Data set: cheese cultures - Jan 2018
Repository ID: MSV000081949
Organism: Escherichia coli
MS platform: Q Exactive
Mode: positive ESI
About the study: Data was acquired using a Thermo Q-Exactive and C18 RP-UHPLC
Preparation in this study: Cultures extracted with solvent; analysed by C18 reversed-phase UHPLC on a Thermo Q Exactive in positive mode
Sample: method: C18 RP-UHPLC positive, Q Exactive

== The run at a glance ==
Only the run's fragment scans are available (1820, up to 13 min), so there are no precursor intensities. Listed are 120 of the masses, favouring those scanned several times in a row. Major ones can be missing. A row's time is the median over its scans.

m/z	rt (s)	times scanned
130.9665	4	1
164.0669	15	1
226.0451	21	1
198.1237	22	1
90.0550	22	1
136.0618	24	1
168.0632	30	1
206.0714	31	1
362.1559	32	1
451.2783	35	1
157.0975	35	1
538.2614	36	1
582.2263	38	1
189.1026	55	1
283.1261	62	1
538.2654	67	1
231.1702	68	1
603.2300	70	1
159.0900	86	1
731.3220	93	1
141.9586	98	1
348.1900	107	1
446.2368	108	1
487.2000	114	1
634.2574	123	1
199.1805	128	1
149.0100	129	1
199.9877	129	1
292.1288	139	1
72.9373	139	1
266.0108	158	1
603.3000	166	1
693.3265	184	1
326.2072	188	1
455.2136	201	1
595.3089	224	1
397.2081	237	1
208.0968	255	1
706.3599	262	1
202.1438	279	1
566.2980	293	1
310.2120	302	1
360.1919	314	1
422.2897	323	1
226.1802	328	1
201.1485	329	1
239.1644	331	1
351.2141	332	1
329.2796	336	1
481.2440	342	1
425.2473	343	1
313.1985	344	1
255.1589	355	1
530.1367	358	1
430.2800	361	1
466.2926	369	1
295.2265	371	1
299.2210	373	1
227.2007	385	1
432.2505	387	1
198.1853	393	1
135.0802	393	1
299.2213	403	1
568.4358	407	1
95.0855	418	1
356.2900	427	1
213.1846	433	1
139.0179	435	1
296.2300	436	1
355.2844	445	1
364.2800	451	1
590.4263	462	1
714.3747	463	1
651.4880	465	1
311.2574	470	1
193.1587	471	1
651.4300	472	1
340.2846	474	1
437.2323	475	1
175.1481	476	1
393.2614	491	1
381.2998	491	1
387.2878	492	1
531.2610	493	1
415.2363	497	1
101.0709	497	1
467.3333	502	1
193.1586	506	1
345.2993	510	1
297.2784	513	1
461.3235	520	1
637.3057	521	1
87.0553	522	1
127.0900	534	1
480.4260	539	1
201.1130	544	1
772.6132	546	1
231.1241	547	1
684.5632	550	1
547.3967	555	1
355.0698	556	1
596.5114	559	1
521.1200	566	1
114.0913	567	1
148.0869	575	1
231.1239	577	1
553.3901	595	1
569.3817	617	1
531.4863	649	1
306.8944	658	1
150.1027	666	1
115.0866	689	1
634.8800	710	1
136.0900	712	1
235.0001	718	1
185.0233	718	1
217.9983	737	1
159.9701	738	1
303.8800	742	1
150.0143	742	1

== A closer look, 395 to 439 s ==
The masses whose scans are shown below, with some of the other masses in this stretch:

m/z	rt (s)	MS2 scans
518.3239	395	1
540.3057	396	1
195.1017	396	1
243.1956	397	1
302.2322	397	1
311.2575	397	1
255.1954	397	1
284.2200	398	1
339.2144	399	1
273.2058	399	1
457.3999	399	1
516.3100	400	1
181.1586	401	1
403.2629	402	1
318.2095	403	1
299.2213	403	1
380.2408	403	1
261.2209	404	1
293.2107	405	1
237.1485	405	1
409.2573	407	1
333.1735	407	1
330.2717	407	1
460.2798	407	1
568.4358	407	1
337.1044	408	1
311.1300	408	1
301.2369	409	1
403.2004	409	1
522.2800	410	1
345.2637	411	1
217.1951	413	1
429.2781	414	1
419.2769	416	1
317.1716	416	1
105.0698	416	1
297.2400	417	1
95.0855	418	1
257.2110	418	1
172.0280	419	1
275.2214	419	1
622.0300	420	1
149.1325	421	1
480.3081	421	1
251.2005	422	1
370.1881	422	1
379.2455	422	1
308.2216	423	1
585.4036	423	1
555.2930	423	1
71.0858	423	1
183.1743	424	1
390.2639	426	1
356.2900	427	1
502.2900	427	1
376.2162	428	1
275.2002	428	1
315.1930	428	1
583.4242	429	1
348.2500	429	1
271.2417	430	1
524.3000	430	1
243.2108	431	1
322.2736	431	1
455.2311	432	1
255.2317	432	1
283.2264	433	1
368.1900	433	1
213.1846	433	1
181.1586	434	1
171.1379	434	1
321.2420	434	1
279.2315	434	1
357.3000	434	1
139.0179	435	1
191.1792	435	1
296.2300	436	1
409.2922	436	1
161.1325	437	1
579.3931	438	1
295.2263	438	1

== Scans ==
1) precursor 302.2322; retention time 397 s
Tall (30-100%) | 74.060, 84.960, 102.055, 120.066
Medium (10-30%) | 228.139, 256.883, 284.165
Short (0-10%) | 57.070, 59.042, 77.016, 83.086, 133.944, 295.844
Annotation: Ion formula probably C16H32NO4+. Another ion of the same compound would help confirm this.
Fragment ions: 120.066 C4H10NO3+ (C12H22O lost); 102.055 C4H8NO2+; 83.086 C6H11+; 74.060 C3H8NO+; 57.070 C4H9+

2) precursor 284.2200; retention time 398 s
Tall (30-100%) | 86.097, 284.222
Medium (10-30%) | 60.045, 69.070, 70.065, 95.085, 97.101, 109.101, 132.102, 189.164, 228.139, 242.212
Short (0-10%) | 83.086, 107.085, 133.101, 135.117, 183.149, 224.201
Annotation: By mass alone: 135.117 C10H15+, 132.102 C6H14NO2+, 107.085 C8H11+, 95.085 C7H11+, 86.097 C5H12N+, 83.086 C6H11+, 70.065 C4H8N+, 69.070 C5H9+, 60.045 C2H6NO+. Commonly read as 86.097 (leucine or isoleucine immonium), 70.065 (proline immonium), though other structures fit.

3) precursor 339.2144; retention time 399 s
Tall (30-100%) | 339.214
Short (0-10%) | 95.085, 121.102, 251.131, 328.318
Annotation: Ion formula probably C17H32NaO5+. Another ion of the same compound would help confirm this.
Fragment ions: 339.214 C17H32NaO5+ (precursor); 121.102 C9H13+; 95.085 C7H11+

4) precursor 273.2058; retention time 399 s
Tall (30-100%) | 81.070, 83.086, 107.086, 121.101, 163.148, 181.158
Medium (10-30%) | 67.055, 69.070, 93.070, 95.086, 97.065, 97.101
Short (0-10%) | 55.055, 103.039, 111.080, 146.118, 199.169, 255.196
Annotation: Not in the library, but it fragments like 12-Hydroxy lauric acid (O=C(O)CCCCCCCCCCCO) offset by +56.0262 = +C3H4O. Formula C15H28O4, [M+H]+. The link is tentative.
Fragment ions: 255.196 C15H27O3+ (H2O lost); 199.169 C12H23O2+ (C3H6O2 lost); 181.158 C12H21O+ (C3H8O3 lost); 163.148 C12H19+; 121.101 C9H13+; 111.080 C7H11O+ (C8H18O3 lost); 107.086 C8H11+; 97.101 C7H13+ (C8H16O4 lost); 97.065 C6H9O+ (C9H20O3 lost); 95.086 C7H11+ (C8H18O4 lost); 93.070 C7H9+; 83.086 C6H11+ (C9H18O4 lost); 81.070 C6H9+ (C9H20O4 lost); 69.070 C5H9+; 67.055 C5H7+; 55.055 C4H7+

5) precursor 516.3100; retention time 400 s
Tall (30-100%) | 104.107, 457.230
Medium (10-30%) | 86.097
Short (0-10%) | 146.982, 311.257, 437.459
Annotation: By mass alone: 104.107 C5H14NO+, 86.097 C5H12N+. Commonly read as 104.107 (choline), 86.097 (leucine or isoleucine immonium), though other structures fit.

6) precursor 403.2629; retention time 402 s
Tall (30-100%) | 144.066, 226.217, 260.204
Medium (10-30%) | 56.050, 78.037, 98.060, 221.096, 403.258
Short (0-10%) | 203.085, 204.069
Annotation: Formula candidates: C20H39N2O4S+ 0.59. If right, neutral C20H38N2O4S, [M+H]+. If C20H39N2O4S+: assigned product ions: 260.204 C14H30NOS+, 226.217 C14H28NO+, 204.069 C8H14NO3S+, 144.066 C6H10NO3+, 98.060 C5H8NO+, 78.037 C2H8NS+, 56.050 C3H6N+.

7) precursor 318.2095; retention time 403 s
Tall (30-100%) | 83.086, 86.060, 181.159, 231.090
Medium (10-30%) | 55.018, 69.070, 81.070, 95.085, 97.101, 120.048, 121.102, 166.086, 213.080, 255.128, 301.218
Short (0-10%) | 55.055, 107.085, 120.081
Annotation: Ion formula probably C16H32NO3S+.
Fragment ions: 181.159 C12H21O+ (C4H11NO2S lost); 166.086 C9H12NO2+; 121.102 C9H13+; 120.081 C8H10N+; 120.048 C4H10NOS+ (C12H22O2 lost); 107.085 C8H11+; 97.101 C7H13+; 95.085 C7H11+; 86.060 C4H8NO+; 83.086 C6H11+; 81.070 C6H9+; 69.070 C5H9+; 55.055 C4H7+; 55.018 C3H3O+

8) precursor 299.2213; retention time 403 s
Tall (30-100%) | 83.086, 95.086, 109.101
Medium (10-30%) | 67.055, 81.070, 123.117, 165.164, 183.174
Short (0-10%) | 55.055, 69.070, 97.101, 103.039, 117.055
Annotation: Composition C17H31O4+; not identified further.
Fragment ions: 183.174 C12H23O+ (C5H8O3 lost); 165.164 C12H21+ (C5H10O4 lost); 123.117 C9H15+ (C8H16O4 lost); 117.055 C5H9O3+ (C12H22O lost); 109.101 C8H13+ (C9H18O4 lost); 103.039 C4H7O3+ (C13H24O lost); 97.101 C7H13+; 95.086 C7H11+; 83.086 C6H11+; 81.070 C6H9+; 69.070 C5H9+; 67.055 C5H7+; 55.055 C4H7+

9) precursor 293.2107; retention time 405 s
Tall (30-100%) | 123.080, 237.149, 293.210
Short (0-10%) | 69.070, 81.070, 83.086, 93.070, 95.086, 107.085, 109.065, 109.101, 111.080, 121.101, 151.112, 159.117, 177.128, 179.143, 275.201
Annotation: Composition C18H29O3+; not identified further.
Fragment ions: 293.210 C18H29O3+ (precursor); 275.201 C18H27O2+ (H2O lost); 237.149 C14H21O3+ (C4H8 lost); 179.143 C12H19O+ (C6H10O2 lost); 177.128 C12H17O+ (C6H12O2 lost); 159.117 C12H15+ (C6H14O3 lost); 151.112 C10H15O+ (C8H14O2 lost); 123.080 C8H11O+ (C10H18O2 lost); 121.101 C9H13+ (C9H16O3 lost); 111.080 C7H11O+ (C11H18O2 lost); 109.101 C8H13+ (C10H16O3 lost); 109.065 C7H9O+ (C11H20O2 lost); 107.085 C8H11+ (C10H18O3 lost); 95.086 C7H11+ (C11H18O3 lost); 93.070 C7H9+; 83.086 C6H11+; 81.070 C6H9+; 69.070 C5H9+

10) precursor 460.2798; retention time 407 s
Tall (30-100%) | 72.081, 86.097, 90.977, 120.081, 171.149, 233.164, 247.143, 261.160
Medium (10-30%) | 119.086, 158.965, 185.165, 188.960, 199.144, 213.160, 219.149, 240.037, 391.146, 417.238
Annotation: Ion formula probably C25H38N3O5+.
Fragment ions: 417.238 C23H33N2O5+ (C2H5N lost); 261.160 C15H21N2O2+ (C10H17NO3 lost); 247.143 C14H19N2O2+; 233.164 C14H21N2O+; 219.149 C13H19N2O+; 213.160 C11H21N2O2+; 199.144 C10H19N2O2+; 185.165 C10H21N2O+; 171.149 C9H19N2O+; 120.081 C8H10N+; 119.086 C9H11+; 86.097 C5H12N+; 72.081 C4H10N+

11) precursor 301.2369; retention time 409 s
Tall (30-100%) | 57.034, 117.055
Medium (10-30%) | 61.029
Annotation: Likely formula C17H32O4 ([M+H]+, ion C17H33O4+).
Chance of each structure for C17H32O4 [M+H]+: CCCCCCCCCCCC1OCC2OCC(O)C2O1 (0.12); CCCCCCCCCCCC1OCC(COC(C)=O)O1 (in silico) (0.04); other (0.84)
Fragment ions: 117.055 C5H9O3+ (C12H24O lost); 61.029 C2H5O2+; 57.034 C3H5O+

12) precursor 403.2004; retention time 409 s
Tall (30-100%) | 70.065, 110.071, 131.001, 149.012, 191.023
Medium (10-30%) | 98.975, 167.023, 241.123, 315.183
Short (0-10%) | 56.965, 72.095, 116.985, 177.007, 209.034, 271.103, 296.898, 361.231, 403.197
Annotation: By mass alone: 110.071 C5H8N3+, 70.065 C4H8N+. Commonly read as 110.071 (histidine immonium), 70.065 (proline immonium), though other structures fit.

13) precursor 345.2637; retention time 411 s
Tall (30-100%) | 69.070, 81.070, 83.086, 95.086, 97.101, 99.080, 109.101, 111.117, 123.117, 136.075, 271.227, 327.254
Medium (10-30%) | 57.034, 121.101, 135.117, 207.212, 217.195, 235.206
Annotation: Likely formula C19H36O5 ([M+H]+, ion C19H37O5+).
Fragment ions: 327.254 C19H35O4+ (H2O lost); 271.227 C16H31O3+ (C3H6O2 lost); 235.206 C16H27O+; 217.195 C16H25+; 135.117 C10H15+; 123.117 C9H15+; 121.101 C9H13+; 111.117 C8H15+; 109.101 C8H13+; 99.080 C6H11O+; 97.101 C7H13+; 95.086 C7H11+; 83.086 C6H11+; 81.070 C6H9+; 69.070 C5H9+; 57.034 C3H5O+

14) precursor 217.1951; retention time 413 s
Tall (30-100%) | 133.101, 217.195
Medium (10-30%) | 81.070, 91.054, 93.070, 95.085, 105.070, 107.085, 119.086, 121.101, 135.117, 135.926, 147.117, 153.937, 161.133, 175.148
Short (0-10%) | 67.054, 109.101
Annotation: Composition C16H25+; not identified further.
Fragment ions: 217.195 C16H25+ (precursor); 175.148 C13H19+ (C3H6 lost); 161.133 C12H17+ (C4H8 lost); 147.117 C11H15+ (C5H10 lost); 135.117 C10H15+ (C6H10 lost); 133.101 C10H13+ (C6H12 lost); 121.101 C9H13+ (C7H12 lost); 119.086 C9H11+ (C7H14 lost); 109.101 C8H13+ (C8H12 lost); 107.085 C8H11+ (C8H14 lost); 105.070 C8H9+ (C8H16 lost); 95.085 C7H11+ (C9H14 lost); 93.070 C7H9+ (C9H16 lost); 91.054 C7H7+ (C9H18 lost); 81.070 C6H9+ (C10H16 lost); 67.054 C5H7+ (C11H18 lost)

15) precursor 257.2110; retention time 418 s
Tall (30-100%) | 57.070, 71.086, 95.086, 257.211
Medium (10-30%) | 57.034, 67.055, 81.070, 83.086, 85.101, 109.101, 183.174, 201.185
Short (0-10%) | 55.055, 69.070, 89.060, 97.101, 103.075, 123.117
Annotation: Composition C15H29O3+; not identified further.
Fragment ions: 257.211 C15H29O3+ (precursor); 201.185 C12H25O2+ (C3H4O lost); 183.174 C12H23O+ (C3H6O2 lost); 123.117 C9H15+ (C6H14O3 lost); 109.101 C8H13+ (C7H16O3 lost); 103.075 C5H11O2+ (C10H18O lost); 97.101 C7H13+ (C8H16O3 lost); 95.086 C7H11+ (C8H18O3 lost); 85.101 C6H13+ (C9H16O3 lost); 83.086 C6H11+ (C9H18O3 lost); 81.070 C6H9+ (C9H20O3 lost); 71.086 C5H11+ (C10H18O3 lost); 69.070 C5H9+ (C10H20O3 lost); 67.055 C5H7+ (C10H22O3 lost); 57.070 C4H9+; 57.034 C3H5O+; 55.055 C4H7+

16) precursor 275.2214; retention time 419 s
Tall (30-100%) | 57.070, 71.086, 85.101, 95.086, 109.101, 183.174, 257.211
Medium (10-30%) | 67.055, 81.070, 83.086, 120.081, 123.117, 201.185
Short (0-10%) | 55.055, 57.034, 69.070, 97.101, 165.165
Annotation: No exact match. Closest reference: MG 14:0 ([M+H]+ 303.2530), shifted by -28.0313 (-C2H4). Likely C15H30O4, observed as [M+H]+. Likely change: C2H4 fewer (chain two carbons shorter).
Fragment ions: 257.211 C15H29O3+ (H2O lost); 201.185 C12H25O2+ (C3H6O2 lost); 183.174 C12H23O+ (C3H8O3 lost); 165.165 C12H21+; 123.117 C9H15+; 109.101 C8H13+; 97.101 C7H13+ (C8H18O4 lost); 95.086 C7H11+; 85.101 C6H13+ (C9H18O4 lost); 83.086 C6H11+ (C9H20O4 lost); 81.070 C6H9+; 71.086 C5H11+; 69.070 C5H9+; 67.055 C5H7+; 57.070 C4H9+; 57.034 C3H5O+; 55.055 C4H7+

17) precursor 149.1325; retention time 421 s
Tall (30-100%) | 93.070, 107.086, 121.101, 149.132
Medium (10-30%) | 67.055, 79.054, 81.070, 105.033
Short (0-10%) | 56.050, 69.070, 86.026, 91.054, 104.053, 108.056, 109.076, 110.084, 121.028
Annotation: Composition C11H17+; not identified further.
Fragment ions: 149.132 C11H17+ (precursor); 121.101 C9H13+ (C2H4 lost); 107.086 C8H11+ (C3H6 lost); 93.070 C7H9+ (C4H8 lost); 91.054 C7H7+ (C4H10 lost); 81.070 C6H9+ (C5H8 lost); 79.054 C6H7+ (C5H10 lost); 69.070 C5H9+ (C6H8 lost); 67.055 C5H7+ (C6H10 lost)

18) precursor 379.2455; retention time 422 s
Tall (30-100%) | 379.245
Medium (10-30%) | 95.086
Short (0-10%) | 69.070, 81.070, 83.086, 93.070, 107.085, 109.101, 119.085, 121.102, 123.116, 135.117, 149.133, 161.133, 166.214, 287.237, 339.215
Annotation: By mass alone: 161.133 C12H17+, 149.133 C11H17+, 135.117 C10H15+, 123.116 C9H15+, 121.102 C9H13+, 119.085 C9H11+, 109.101 C8H13+, 107.085 C8H11+, 95.086 C7H11+, 93.070 C7H9+, 83.086 C6H11+, 81.070 C6H9+, 69.070 C5H9+. Formula candidates: C26H35S+ 0.20; C20H36NaO5+ 0.17.

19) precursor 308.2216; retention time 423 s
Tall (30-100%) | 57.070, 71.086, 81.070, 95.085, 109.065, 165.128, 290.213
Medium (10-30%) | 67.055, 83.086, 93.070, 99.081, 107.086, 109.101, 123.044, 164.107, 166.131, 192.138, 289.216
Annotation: Ion formula probably C18H30NO3+.
Fragment ions: 192.138 C12H18NO+ (C6H12O2 lost); 165.128 C11H17O+ (C7H13NO2 lost); 164.107 C10H14NO+ (C8H16O2 lost); 123.044 C7H7O2+ (C11H23NO lost); 109.101 C8H13+ (C10H17NO3 lost); 109.065 C7H9O+ (C11H21NO2 lost); 107.086 C8H11+; 99.081 C6H11O+; 95.085 C7H11+; 93.070 C7H9+; 83.086 C6H11+; 81.070 C6H9+; 71.086 C5H11+; 67.055 C5H7+; 57.070 C4H9+

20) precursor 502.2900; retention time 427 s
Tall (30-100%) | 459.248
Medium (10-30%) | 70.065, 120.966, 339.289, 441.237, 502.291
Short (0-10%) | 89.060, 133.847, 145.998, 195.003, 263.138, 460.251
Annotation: Tentative: LPE 18:1 (C23H46NO7P, [M+Na]+).
Fragment ions: 502.291 C23H46NNaO7P+ (precursor); 459.248 C21H41NaO7P+ (C2H5N lost); 441.237 C21H39NaO6P+ (C2H7NO lost); 339.289 C21H39O3+ (C2H7NNaO4P lost); 195.003 C3H9NaO6P+; 145.998 C2H6NNaO3P+

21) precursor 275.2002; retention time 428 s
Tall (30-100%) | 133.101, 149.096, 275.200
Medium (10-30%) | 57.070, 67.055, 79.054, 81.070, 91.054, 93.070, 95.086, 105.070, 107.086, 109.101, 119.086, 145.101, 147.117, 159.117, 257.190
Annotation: Composition C18H27O2+; not identified further. Class: Fatty Acyls.
Fragment ions: 275.200 C18H27O2+ (precursor); 257.190 C18H25O+ (H2O lost); 159.117 C12H15+ (C6H12O2 lost); 149.096 C10H13O+ (C8H14O lost); 147.117 C11H15+ (C7H12O2 lost); 145.101 C11H13+ (C7H14O2 lost); 133.101 C10H13+ (C8H14O2 lost); 119.086 C9H11+ (C9H16O2 lost); 109.101 C8H13+ (C10H14O2 lost); 107.086 C8H11+ (C10H16O2 lost); 105.070 C8H9+ (C10H18O2 lost); 95.086 C7H11+ (C11H16O2 lost); 93.070 C7H9+ (C11H18O2 lost); 91.054 C7H7+ (C11H20O2 lost); 81.070 C6H9+ (C12H18O2 lost); 79.054 C6H7+ (C12H20O2 lost); 67.055 C5H7+; 57.070 C4H9+

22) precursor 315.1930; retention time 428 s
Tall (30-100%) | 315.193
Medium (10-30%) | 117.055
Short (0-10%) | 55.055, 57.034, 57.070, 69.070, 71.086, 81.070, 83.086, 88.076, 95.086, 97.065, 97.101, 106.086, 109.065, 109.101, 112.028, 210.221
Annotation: Composition C18H28NaO3+; not identified further. Another ion of the same compound would help confirm this.
Fragment ions: 315.193 C18H28NaO3+ (precursor); 117.055 C5H9O3+ (C13H19Na lost); 109.101 C8H13+; 109.065 C7H9O+; 97.101 C7H13+; 97.065 C6H9O+; 95.086 C7H11+; 83.086 C6H11+; 81.070 C6H9+; 71.086 C5H11+; 69.070 C5H9+; 57.070 C4H9+; 57.034 C3H5O+; 55.055 C4H7+

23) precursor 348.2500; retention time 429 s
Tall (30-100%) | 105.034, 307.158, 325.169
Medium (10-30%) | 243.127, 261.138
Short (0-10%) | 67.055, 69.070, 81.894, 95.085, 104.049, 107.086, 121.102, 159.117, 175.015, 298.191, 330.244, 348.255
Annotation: By mass alone: 121.102 C9H13+, 107.086 C8H11+, 104.049 C7H6N+, 95.085 C7H11+, 67.055 C5H7+.

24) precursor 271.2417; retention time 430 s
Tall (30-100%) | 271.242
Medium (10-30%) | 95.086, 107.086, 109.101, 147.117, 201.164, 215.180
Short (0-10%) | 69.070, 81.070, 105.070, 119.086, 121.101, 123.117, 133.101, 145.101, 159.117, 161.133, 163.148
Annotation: Composition C20H31+; not identified further.
Fragment ions: 271.242 C20H31+ (precursor); 215.180 C16H23+ (C4H8 lost); 201.164 C15H21+ (C5H10 lost); 163.148 C12H19+ (C8H12 lost); 161.133 C12H17+ (C8H14 lost); 159.117 C12H15+ (C8H16 lost); 147.117 C11H15+ (C9H16 lost); 145.101 C11H13+ (C9H18 lost); 133.101 C10H13+ (C10H18 lost); 123.117 C9H15+ (C11H16 lost); 121.101 C9H13+ (C11H18 lost); 119.086 C9H11+ (C11H20 lost); 109.101 C8H13+ (C12H18 lost); 107.086 C8H11+ (C12H20 lost); 105.070 C8H9+ (C12H22 lost); 95.086 C7H11+ (C13H20 lost); 81.070 C6H9+ (C14H22 lost); 69.070 C5H9+

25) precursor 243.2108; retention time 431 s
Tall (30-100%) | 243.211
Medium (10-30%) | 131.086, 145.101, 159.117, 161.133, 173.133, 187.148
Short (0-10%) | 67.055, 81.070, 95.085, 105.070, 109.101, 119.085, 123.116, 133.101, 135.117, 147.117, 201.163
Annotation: Composition C18H27+; not identified further.
Chance of each structure for C18H28O [M+H-H2O]+: CCC=CCC=CCC=CC=CC(O)CC=CCC (in silico) (0.04); CCC=CCC=CC=CC(O)CC=CCC=CCC (in silico) (0.03); CCC=CCC=CCC=CCC=CC=CC(O)CC (in silico) (0.03); other (0.90)
Fragment ions: 243.211 C18H27+ (precursor); 201.163 C15H21+ (C3H6 lost); 187.148 C14H19+ (C4H8 lost); 173.133 C13H17+ (C5H10 lost); 161.133 C12H17+ (C6H10 lost); 159.117 C12H15+ (C6H12 lost); 147.117 C11H15+ (C7H12 lost); 145.101 C11H13+ (C7H14 lost); 135.117 C10H15+ (C8H12 lost); 133.101 C10H13+ (C8H14 lost); 131.086 C10H11+ (C8H16 lost); 123.116 C9H15+ (C9H12 lost); 119.085 C9H11+ (C9H16 lost); 109.101 C8H13+ (C10H14 lost); 105.070 C8H9+ (C10H18 lost); 95.085 C7H11+ (C11H16 lost); 81.070 C6H9+ (C12H18 lost); 67.055 C5H7+ (C13H20 lost)

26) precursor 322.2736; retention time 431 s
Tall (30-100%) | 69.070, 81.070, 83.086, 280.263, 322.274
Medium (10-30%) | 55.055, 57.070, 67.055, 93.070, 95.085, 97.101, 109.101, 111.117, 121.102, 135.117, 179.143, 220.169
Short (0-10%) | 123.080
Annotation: Composition C20H36NO2+; not identified further.
Fragment ions: 322.274 C20H36NO2+ (precursor); 280.263 C18H34NO+ (C2H2O lost); 220.169 C14H22NO+ (C6H14O lost); 179.143 C12H19O+ (C8H17NO lost); 135.117 C10H15+ (C10H21NO2 lost); 123.080 C8H11O+ (C12H25NO lost); 121.102 C9H13+; 111.117 C8H15+; 109.101 C8H13+; 97.101 C7H13+; 95.085 C7H11+; 93.070 C7H9+; 83.086 C6H11+; 81.070 C6H9+; 69.070 C5H9+; 67.055 C5H7+; 57.070 C4H9+; 55.055 C4H7+

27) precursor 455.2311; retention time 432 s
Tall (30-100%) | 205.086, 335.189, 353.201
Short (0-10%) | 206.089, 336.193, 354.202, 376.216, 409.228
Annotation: Formula candidates: C21H35N4O5S+ 0.10.

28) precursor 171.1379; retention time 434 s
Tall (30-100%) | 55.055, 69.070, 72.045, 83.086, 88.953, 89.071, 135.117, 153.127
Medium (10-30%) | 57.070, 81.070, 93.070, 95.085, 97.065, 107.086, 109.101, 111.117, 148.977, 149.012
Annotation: Likely formula C10H18O2 ([M+H]+, ion C10H19O2+).
Fragment ions: 153.127 C10H17O+ (H2O lost); 135.117 C10H15+ (2 H2O lost); 111.117 C8H15+ (C2H4O2 lost); 109.101 C8H13+ (C2H6O2 lost); 107.086 C8H11+; 97.065 C6H9O+ (C4H10O lost); 95.085 C7H11+ (C3H8O2 lost); 93.070 C7H9+; 83.086 C6H11+ (C4H8O2 lost); 81.070 C6H9+ (C4H10O2 lost); 69.070 C5H9+ (C5H10O2 lost); 57.070 C4H9+ (C6H10O2 lost); 55.055 C4H7+ (C6H12O2 lost)

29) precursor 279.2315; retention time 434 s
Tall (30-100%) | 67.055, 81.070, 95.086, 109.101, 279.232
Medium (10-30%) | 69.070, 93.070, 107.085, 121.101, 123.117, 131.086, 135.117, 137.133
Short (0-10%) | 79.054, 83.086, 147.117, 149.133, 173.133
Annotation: Composition C18H31O2+; not identified further. Class: Fatty Acyls.
Fragment ions: 279.232 C18H31O2+ (precursor); 149.133 C11H17+ (C7H14O2 lost); 147.117 C11H15+ (C7H16O2 lost); 137.133 C10H17+ (C8H14O2 lost); 135.117 C10H15+ (C8H16O2 lost); 131.086 C10H11+; 123.117 C9H15+ (C9H16O2 lost); 121.101 C9H13+ (C9H18O2 lost); 109.101 C8H13+ (C10H18O2 lost); 107.085 C8H11+ (C10H20O2 lost); 95.086 C7H11+ (C11H20O2 lost); 93.070 C7H9+ (C11H22O2 lost); 83.086 C6H11+ (C12H20O2 lost); 81.070 C6H9+ (C12H22O2 lost); 79.054 C6H7+; 69.070 C5H9+; 67.055 C5H7+

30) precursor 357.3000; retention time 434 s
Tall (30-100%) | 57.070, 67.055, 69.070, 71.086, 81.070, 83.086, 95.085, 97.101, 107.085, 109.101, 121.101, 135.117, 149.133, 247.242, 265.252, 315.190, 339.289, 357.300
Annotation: Lipid MG 18:1 (C21H40O4, [M+H]+); chains and positions are not fixed.
Fragment ions: 357.300 C21H41O4+ (precursor); 339.289 C21H39O3+ (H2O lost); 265.252 C18H33O+ (C3H8O3 lost); 247.242 C18H31+; 149.133 C11H17+; 135.117 C10H15+; 121.101 C9H13+; 109.101 C8H13+; 107.085 C8H11+; 97.101 C7H13+; 95.085 C7H11+; 83.086 C6H11+; 81.070 C6H9+; 71.086 C5H11+; 69.070 C5H9+; 67.055 C5H7+; 57.070 C4H9+

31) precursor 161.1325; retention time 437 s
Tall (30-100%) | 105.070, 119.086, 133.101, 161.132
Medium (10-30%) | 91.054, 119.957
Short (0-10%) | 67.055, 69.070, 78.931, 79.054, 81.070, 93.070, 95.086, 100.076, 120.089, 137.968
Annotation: Composition C12H17+; not identified further.
Fragment ions: 161.132 C12H17+ (precursor); 133.101 C10H13+ (C2H4 lost); 119.086 C9H11+ (C3H6 lost); 105.070 C8H9+ (C4H8 lost); 95.086 C7H11+ (C5H6 lost); 93.070 C7H9+ (C5H8 lost); 91.054 C7H7+ (C5H10 lost); 81.070 C6H9+ (C6H8 lost); 79.054 C6H7+ (C6H10 lost); 69.070 C5H9+ (C7H8 lost); 67.055 C5H7+ (C7H10 lost)

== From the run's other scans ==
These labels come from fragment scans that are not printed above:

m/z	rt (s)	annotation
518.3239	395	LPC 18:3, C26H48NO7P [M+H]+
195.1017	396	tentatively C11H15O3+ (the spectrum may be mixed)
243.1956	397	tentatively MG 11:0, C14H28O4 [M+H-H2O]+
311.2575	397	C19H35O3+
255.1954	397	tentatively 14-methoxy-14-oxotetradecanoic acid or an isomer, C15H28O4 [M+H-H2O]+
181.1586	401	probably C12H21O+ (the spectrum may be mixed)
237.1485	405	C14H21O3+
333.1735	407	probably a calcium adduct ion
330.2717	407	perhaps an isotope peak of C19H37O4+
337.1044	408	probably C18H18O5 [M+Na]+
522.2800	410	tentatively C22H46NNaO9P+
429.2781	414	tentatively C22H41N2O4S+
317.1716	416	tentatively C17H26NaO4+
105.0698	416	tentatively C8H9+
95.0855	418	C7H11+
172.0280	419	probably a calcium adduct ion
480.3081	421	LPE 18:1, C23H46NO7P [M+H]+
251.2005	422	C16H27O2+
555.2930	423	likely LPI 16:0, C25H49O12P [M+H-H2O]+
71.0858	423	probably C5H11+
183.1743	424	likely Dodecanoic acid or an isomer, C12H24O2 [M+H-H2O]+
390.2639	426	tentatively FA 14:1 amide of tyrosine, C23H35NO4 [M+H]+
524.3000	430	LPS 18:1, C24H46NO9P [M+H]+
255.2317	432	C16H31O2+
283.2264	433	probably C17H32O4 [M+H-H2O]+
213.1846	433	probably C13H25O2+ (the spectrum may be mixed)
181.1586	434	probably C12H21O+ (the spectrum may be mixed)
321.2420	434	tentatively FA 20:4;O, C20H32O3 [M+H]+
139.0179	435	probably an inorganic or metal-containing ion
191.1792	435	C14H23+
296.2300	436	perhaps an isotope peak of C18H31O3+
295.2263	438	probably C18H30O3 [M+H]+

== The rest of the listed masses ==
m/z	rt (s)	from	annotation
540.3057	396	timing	probably [M+Na]+ of the molecule that gives 518.3239 (LPC 18:3)
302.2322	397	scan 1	tentatively C16H32NO4+
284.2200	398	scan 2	unlabelled
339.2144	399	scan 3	tentatively C17H32NaO5+
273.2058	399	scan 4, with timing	probably [M+H]+ of the molecule that gives 255.1954 (tentatively 14-methoxy-14-oxotetradecanoic acid or an isomer)
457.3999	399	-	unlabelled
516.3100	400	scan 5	unlabelled
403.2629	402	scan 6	unlabelled
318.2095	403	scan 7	tentatively C16H32NO3S+
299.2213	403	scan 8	C17H31O4+
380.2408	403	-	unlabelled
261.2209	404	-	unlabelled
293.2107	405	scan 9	C18H29O3+
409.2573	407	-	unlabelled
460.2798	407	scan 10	tentatively C25H38N3O5+
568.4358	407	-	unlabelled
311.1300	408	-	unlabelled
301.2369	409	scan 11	probably C17H32O4 [M+H]+
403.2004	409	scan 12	unlabelled
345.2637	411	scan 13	probably C19H36O5 [M+H]+
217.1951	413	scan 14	C16H25+
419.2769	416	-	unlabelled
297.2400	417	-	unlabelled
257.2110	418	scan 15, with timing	probably [M+H-H2O]+ of the molecule that gives 275.2214 (C15H30O4)
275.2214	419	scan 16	probably C15H30O4 [M+H]+
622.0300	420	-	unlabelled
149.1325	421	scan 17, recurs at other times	C11H17+ (perhaps background, or a peak's tail)
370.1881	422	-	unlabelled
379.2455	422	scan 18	unlabelled
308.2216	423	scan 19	tentatively C18H30NO3+
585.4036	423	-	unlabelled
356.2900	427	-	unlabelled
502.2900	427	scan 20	tentatively LPE 18:1 or an isomer, C23H46NO7P [M+Na]+
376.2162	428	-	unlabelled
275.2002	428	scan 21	C18H27O2+
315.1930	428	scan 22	probably C18H28NaO3+
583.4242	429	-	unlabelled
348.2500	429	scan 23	unlabelled
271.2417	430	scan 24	C20H31+
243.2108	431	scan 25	C18H27+
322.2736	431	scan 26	C20H36NO2+
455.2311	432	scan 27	unlabelled
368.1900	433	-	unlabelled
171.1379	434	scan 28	probably C10H18O2 [M+H]+
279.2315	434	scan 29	C18H31O2+
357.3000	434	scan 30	MG 18:1, C21H40O4 [M+H]+
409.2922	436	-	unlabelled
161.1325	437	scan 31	C12H17+
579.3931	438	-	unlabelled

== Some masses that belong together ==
- At 395 s, 2 masses probably come from one molecule, LPC 18:3 (C26H48NO7P): 518.3239 [M+H]+ and 540.3057 [M+Na]+.
- At 397 s, 2 masses probably come from one molecule, tentatively 14-methoxy-14-oxotetradecanoic acid or an isomer (C15H28O4): 255.1954 [M+H-H2O]+ and 273.2058 [M+H]+.
- At 419 s, 2 masses probably come from one molecule, C15H30O4: 275.2214 [M+H]+ and 257.2110 [M+H-H2O]+.